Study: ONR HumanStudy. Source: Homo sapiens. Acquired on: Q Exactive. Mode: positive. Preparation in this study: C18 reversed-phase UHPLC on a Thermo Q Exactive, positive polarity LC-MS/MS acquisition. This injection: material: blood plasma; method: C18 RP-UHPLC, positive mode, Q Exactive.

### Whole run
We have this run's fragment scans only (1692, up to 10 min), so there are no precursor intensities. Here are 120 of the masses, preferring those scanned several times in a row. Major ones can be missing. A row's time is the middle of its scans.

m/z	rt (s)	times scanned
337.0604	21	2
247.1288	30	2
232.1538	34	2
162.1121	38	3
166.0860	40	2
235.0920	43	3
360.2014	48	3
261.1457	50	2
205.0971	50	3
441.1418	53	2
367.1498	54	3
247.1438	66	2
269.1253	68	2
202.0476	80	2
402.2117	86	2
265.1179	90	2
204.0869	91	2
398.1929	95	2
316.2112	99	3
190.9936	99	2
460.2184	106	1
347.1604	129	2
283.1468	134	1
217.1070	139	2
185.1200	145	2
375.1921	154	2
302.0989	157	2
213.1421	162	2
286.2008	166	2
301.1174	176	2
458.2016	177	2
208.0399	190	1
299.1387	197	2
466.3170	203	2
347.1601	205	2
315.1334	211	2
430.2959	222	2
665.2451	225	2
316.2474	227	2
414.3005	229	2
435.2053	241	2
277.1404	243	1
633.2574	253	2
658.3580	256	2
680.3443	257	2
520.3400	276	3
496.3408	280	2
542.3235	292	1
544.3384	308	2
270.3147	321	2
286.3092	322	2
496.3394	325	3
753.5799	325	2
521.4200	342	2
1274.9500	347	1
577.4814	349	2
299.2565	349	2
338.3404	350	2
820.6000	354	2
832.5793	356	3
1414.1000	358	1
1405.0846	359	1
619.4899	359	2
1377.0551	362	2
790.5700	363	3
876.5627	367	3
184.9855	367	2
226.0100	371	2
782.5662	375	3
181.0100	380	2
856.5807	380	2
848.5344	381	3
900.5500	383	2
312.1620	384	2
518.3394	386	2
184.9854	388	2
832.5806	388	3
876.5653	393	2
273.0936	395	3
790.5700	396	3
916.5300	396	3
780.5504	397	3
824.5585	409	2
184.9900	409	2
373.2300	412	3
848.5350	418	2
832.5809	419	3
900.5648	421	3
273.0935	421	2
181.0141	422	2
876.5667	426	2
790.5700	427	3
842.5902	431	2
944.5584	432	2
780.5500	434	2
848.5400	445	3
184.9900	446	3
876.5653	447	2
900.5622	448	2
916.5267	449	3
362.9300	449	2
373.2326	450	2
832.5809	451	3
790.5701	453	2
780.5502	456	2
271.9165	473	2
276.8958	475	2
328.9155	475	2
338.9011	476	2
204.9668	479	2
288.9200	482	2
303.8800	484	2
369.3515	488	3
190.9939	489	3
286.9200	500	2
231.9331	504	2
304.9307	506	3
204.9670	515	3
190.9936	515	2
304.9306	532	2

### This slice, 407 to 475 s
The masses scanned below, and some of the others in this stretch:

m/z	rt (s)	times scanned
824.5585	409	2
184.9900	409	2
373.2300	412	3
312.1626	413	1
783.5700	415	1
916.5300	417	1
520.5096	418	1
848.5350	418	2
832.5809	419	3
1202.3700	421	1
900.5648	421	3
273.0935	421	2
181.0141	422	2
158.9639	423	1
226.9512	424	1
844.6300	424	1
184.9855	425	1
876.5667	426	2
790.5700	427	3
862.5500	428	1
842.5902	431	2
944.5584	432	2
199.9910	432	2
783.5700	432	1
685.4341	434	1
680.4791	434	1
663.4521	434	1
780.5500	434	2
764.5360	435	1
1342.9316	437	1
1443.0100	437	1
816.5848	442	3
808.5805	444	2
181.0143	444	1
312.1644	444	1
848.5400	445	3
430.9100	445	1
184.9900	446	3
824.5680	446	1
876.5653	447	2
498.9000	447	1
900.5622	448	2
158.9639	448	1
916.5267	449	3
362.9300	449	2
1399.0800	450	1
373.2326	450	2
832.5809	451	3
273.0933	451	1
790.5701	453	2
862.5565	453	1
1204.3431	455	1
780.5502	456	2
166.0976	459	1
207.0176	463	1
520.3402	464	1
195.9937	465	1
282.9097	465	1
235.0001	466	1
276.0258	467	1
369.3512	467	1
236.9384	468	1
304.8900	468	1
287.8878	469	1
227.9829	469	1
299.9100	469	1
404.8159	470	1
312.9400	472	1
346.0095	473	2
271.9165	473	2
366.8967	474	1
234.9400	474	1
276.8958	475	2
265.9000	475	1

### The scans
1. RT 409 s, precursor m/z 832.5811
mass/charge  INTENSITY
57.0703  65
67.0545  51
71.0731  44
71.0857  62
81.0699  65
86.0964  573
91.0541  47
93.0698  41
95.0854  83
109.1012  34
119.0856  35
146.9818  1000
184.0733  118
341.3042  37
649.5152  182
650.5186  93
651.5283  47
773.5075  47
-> Ion C46H84NNaO8P+, likely [M+Na]+ of C46H84NO8P; structure open. Confidence 0.85. Likely class: Glycerophospholipids.

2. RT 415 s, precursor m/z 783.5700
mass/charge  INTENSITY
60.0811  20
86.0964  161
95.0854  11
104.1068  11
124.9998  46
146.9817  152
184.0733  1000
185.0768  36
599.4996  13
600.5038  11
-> Tentative composition C42H82NNaO8P+. The selected precursor is its M+1 isotope peak. Confidence 0.77.

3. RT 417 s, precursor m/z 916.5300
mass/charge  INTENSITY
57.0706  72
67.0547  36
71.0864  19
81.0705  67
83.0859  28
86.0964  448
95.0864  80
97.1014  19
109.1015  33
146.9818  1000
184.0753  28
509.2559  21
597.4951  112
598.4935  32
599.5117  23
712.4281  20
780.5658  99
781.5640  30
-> Low-mass fragments fit 95.0864 C7H11+, 86.0964 C5H12N+, 81.0705 C6H9+, 57.0706 C4H9+.

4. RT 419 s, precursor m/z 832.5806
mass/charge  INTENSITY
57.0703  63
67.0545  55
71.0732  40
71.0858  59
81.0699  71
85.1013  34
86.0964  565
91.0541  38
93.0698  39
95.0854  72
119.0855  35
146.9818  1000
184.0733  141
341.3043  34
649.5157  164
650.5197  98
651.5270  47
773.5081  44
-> Ion C46H84NNaO8P+, likely [M+Na]+ of C46H84NO8P; structure open. Confidence 0.85. Likely class: Glycerophospholipids.

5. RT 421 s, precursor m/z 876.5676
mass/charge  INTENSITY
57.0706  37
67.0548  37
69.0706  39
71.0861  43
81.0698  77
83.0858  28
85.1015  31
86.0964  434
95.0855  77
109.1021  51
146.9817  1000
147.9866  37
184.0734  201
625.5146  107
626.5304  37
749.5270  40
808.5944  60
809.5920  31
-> Low-mass fragments fit 109.1021 C8H13+, 95.0855 C7H11+, 86.0964 C5H12N+, 81.0698 C6H9+.

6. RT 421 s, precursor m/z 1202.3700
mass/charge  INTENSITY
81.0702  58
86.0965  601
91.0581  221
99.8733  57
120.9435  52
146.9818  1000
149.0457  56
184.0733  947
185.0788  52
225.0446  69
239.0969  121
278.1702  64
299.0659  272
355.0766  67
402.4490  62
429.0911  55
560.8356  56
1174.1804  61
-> Low-mass fragments fit 86.0965 C5H12N+, 81.0702 C6H9+.

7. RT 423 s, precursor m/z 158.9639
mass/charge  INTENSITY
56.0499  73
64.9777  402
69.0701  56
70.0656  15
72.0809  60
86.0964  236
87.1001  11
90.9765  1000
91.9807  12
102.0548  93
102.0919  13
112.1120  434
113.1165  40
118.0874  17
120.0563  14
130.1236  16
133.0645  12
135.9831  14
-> No annotation.

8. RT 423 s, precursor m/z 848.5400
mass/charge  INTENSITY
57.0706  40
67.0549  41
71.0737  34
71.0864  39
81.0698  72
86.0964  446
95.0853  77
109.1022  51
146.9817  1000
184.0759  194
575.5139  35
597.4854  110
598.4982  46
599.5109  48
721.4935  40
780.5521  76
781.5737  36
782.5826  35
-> Tentative composition C45H80NNaO10P+. This ion alone may not settle the call. Confidence 0.71.

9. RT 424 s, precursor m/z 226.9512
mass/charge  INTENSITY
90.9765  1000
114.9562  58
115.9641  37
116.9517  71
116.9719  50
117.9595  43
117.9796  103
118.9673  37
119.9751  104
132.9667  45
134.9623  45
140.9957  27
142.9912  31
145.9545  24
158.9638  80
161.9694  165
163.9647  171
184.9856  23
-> Likely salt cluster ion. Confidence 0.80.

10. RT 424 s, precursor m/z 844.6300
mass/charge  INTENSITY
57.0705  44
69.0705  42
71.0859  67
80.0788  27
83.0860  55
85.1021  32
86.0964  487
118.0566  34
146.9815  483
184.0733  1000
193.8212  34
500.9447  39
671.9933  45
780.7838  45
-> Low-mass fragments fit 86.0964 C5H12N+, 83.0860 C6H11+, 71.0859 C5H11+.

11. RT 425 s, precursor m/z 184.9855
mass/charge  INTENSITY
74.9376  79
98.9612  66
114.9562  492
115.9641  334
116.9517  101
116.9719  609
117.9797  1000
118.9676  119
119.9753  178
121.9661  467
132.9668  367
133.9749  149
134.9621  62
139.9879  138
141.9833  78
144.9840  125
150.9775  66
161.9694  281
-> Likely inorganic or metal-containing ion. Confidence 0.80.

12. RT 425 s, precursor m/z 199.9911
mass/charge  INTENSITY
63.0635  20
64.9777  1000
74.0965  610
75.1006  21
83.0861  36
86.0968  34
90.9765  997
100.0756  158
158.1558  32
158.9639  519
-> Likely inorganic or metal-containing ion. Confidence 0.80.

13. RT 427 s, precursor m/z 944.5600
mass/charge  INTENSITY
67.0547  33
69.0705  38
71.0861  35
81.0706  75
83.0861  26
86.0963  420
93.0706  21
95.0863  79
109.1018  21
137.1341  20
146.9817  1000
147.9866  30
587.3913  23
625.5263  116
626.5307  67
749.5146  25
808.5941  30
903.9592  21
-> Low-mass fragments fit 95.0863 C7H11+, 86.0963 C5H12N+, 81.0706 C6H9+. Often a marker: 86.0963 (leucine or isoleucine immonium); isomers are possible.

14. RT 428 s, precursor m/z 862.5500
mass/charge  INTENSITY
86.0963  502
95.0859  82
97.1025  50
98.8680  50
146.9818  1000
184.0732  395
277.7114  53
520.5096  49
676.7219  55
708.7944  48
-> Low-mass fragments fit 95.0859 C7H11+, 86.0963 C5H12N+.

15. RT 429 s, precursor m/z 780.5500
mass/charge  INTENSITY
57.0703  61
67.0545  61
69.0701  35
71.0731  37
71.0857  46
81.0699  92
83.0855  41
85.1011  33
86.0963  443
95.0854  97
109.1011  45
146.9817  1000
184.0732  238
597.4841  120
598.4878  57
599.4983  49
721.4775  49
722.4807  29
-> Ion C42H80NNaO8P+, likely [M+Na]+ of C42H80NO8P; structure open. Confidence 0.82. Likely class: Glycerophospholipids.

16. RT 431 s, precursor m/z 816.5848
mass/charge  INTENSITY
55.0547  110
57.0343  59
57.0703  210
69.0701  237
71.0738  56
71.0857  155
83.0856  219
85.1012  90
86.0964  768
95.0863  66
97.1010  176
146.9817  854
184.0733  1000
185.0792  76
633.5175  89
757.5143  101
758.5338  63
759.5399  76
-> Losses from the precursor: C3H9N to 757.5143. Low-mass fragments fit 97.1010 C7H13+, 86.0964 C5H12N+, 83.0856 C6H11+, 69.0701 C5H9+, 57.0703 C4H9+.

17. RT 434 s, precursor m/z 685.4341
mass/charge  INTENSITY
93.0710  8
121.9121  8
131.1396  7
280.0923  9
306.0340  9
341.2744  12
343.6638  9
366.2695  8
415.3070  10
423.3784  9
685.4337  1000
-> Composition C42H63NaO4P+; not identified further. This ion alone may not settle the call.

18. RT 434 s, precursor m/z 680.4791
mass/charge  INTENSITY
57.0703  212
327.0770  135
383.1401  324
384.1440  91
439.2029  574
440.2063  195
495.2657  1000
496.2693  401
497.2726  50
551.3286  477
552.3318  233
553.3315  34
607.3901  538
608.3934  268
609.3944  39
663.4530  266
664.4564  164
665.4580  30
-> Losses from the precursor: NH3 to 663.4530. [M+NH4]+ of C42H63O4P, probably Tris(2,4-di-tert-butylphenyl)phosphate, CC(C)(C)c1ccc(OP(=O)(Oc2ccc(C(C)(C)C)cc2C(C)(C)C)Oc2ccc(C(C)(C)C)cc2C(C)(C)C)c(C(C)(C)C)c1. Confidence 0.86. Likely class: Organic phosphoric acids and derivatives.
Possible structures for C42H63O4P [M+NH4]+ (probability):
  Tris(2,4-di-tert-butylphenyl)phosphate, CC(C)(C)c1ccc(OP(=O)(Oc2ccc(C(C)(C)C)cc2C(C)(C)C)Oc2ccc(C(C)(C)C)cc2C(C)(C)C)c(C(C)(C)C)c1 0.86
  none of these 0.14

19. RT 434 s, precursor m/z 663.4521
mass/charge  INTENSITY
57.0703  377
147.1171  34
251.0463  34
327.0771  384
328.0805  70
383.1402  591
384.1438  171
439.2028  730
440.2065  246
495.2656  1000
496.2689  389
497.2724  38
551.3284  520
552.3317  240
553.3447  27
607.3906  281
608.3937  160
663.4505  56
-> Comes out with scan 18, and the two masses fit one molecule, C42H63O4P, as [M+NH4]+ there and [M+H]+ here. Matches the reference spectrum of Tris(2,4-di-tert-butylphenyl)phosphate. Formula C42H63O4P, ion [M+H]+, structure C(C)(C)(C)c1ccc(OP(=O)(Oc2ccc(C(C)(C)C)cc2C(C)(C)C)Oc2ccc(C(C)(C)C)cc2C(C)(C)C)c(C(C)(C)C)c1. Belongs to Organic acids and derivatives / Organic phosphoric acids and derivatives.

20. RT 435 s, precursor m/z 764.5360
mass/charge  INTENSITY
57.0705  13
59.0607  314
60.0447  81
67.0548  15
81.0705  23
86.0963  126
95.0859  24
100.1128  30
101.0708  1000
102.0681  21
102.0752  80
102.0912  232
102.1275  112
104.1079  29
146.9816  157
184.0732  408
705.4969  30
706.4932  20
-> Low-mass fragments fit 102.1275 C6H16N+, 101.0708 C4H9N2O+, 86.0963 C5H12N+, 60.0447 C2H6NO+, 59.0607 C2H7N2+.

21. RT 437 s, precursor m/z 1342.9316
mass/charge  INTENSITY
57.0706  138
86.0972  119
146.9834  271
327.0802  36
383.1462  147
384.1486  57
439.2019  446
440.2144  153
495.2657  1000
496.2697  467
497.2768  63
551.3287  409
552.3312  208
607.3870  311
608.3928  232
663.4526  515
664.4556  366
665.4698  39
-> Comes out with scan 18, and together they fit one molecule, C42H63O4P, as [M+NH4]+ there and [2M+NH4]+ here. That would make the ion C84H130NO8P2+.

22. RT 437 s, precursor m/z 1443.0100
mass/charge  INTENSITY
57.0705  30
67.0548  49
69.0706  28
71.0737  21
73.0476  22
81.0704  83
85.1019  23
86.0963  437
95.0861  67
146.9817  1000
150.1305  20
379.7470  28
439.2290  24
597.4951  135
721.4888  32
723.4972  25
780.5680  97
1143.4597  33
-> Low-mass fragments fit 95.0861 C7H11+, 86.0963 C5H12N+, 81.0704 C6H9+. Often a marker: 86.0963 (leucine or isoleucine immonium); isomers are possible.

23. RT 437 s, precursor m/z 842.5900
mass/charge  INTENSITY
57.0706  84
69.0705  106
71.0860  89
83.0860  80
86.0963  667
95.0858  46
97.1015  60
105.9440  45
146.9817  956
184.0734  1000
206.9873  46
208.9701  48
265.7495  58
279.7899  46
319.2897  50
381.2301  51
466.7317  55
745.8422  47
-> Tentatively the lipid PC 38:4;O2 (C46H84NO10P, [M+H]+). Confidence 0.56.

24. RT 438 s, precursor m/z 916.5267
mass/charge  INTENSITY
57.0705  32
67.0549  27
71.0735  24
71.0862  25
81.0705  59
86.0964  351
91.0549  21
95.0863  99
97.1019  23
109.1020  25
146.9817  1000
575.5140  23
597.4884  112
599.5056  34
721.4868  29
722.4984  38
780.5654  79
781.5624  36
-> Low-mass fragments fit 95.0863 C7H11+, 86.0964 C5H12N+, 81.0705 C6H9+. Often a marker: 86.0964 (leucine or isoleucine immonium); isomers are possible.

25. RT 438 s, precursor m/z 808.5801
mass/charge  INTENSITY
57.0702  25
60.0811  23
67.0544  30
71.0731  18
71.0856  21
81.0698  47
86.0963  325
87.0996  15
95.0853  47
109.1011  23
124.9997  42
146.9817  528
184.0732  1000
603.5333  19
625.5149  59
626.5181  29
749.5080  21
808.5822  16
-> Tentative composition C44H84NNaO8P+. Confidence 0.52.

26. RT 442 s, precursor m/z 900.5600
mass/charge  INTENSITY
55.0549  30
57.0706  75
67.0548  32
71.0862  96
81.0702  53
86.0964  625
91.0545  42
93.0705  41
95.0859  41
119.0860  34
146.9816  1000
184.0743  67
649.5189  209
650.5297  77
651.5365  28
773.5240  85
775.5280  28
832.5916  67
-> Low-mass fragments fit 86.0964 C5H12N+, 81.0702 C6H9+, 71.0862 C5H11+, 57.0706 C4H9+.

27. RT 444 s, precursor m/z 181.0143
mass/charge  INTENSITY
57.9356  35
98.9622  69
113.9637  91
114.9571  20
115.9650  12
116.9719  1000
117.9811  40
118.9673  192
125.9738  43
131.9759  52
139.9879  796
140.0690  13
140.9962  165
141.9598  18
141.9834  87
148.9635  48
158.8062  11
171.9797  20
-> Likely inorganic or metal-containing ion. Confidence 0.80.

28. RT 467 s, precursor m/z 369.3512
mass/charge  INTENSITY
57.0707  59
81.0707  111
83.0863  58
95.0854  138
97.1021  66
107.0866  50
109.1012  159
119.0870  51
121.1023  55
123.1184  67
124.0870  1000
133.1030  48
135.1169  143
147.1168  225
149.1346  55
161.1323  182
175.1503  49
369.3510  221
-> Composition C27H45+; not identified further.

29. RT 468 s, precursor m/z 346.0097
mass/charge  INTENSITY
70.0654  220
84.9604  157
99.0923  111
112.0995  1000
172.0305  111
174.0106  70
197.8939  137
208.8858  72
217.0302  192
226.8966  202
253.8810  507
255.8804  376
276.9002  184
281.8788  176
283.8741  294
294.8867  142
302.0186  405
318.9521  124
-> Likely inorganic or metal-containing ion. Confidence 0.80.

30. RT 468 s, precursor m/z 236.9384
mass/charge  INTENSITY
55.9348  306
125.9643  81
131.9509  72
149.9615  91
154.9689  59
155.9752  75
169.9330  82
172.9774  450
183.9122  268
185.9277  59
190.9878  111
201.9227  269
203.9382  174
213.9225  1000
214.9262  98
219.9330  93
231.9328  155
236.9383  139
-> Likely inorganic or metal-containing ion. Confidence 0.80.

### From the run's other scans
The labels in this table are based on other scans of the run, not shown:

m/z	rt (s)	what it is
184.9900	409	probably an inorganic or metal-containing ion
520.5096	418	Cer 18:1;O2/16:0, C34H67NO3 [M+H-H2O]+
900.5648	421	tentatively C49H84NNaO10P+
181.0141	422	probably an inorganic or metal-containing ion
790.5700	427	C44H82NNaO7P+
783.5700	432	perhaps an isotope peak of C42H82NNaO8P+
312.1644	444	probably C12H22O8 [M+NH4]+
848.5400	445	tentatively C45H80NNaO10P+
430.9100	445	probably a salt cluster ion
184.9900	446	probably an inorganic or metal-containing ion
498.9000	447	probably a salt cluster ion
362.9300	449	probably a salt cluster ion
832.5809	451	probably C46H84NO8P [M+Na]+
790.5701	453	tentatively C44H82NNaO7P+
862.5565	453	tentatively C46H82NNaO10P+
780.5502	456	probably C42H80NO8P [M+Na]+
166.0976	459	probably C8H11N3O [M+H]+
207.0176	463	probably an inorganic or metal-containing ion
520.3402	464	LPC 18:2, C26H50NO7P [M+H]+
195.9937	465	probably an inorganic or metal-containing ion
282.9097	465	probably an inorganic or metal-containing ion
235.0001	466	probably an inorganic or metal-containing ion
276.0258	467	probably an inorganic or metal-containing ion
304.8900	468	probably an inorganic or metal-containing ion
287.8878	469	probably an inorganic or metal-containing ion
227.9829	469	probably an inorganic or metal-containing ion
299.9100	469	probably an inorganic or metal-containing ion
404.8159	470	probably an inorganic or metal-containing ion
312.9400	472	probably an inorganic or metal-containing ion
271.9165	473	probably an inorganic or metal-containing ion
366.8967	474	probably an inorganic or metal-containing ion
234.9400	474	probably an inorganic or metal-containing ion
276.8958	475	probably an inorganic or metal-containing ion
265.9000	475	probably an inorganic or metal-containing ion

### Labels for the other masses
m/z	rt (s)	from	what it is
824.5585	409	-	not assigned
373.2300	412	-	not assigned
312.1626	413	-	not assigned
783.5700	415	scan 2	perhaps an isotope peak of C42H82NNaO8P+
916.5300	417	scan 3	not assigned
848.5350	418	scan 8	tentatively C45H80NNaO10P+
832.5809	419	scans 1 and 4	probably C46H84NO8P [M+Na]+
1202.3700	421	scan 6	not assigned
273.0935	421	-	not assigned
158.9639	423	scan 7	not assigned
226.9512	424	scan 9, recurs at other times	probably a salt cluster ion (perhaps background, or a peak's tail)
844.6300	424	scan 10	not assigned
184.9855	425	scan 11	probably an inorganic or metal-containing ion
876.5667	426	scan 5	not assigned
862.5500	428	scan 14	not assigned
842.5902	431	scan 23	tentatively PC 38:4;O2, C46H84NO10P [M+H]+
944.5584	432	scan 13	not assigned
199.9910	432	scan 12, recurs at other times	probably an inorganic or metal-containing ion (perhaps background, or a peak's tail)
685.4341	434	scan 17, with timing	probably [M+Na]+ of the molecule that gives 663.4521 (putatively Tris(2,4-di-tert-butylphenyl)phosphate), usually a lab contaminant
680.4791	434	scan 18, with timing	probably [M+NH4]+ of the molecule that gives 663.4521 (putatively Tris(2,4-di-tert-butylphenyl)phosphate), usually a lab contaminant
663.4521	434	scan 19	putatively Tris(2,4-di-tert-butylphenyl)phosphate, C42H63O4P [M+H]+, usually a lab contaminant
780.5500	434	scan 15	probably C42H80NO8P [M+Na]+
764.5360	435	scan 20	not assigned
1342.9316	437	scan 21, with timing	probably [2M+NH4]+ of the molecule that gives 663.4521 (putatively Tris(2,4-di-tert-butylphenyl)phosphate), usually a lab contaminant
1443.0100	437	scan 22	not assigned
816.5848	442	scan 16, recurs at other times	not assigned (perhaps background, or a peak's tail)
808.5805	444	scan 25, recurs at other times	tentatively C44H84NNaO8P+ (perhaps background, or a peak's tail)
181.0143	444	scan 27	probably an inorganic or metal-containing ion
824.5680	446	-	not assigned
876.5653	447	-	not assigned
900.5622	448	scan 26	not assigned
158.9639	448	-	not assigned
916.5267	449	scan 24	not assigned
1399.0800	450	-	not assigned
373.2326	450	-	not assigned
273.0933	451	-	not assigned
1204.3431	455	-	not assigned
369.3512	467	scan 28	probably C27H45+
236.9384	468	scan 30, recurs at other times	probably an inorganic or metal-containing ion (perhaps background, or a peak's tail)
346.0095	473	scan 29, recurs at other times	probably an inorganic or metal-containing ion (perhaps background, or a peak's tail)

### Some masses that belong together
- At 434 s, 4 masses probably come from one molecule, putatively Tris(2,4-di-tert-butylphenyl)phosphate (C42H63O4P), usually a lab contaminant: 663.4521 [M+H]+, 685.4341 [M+Na]+, 680.4791 [M+NH4]+ and 1342.9316 [2M+NH4]+.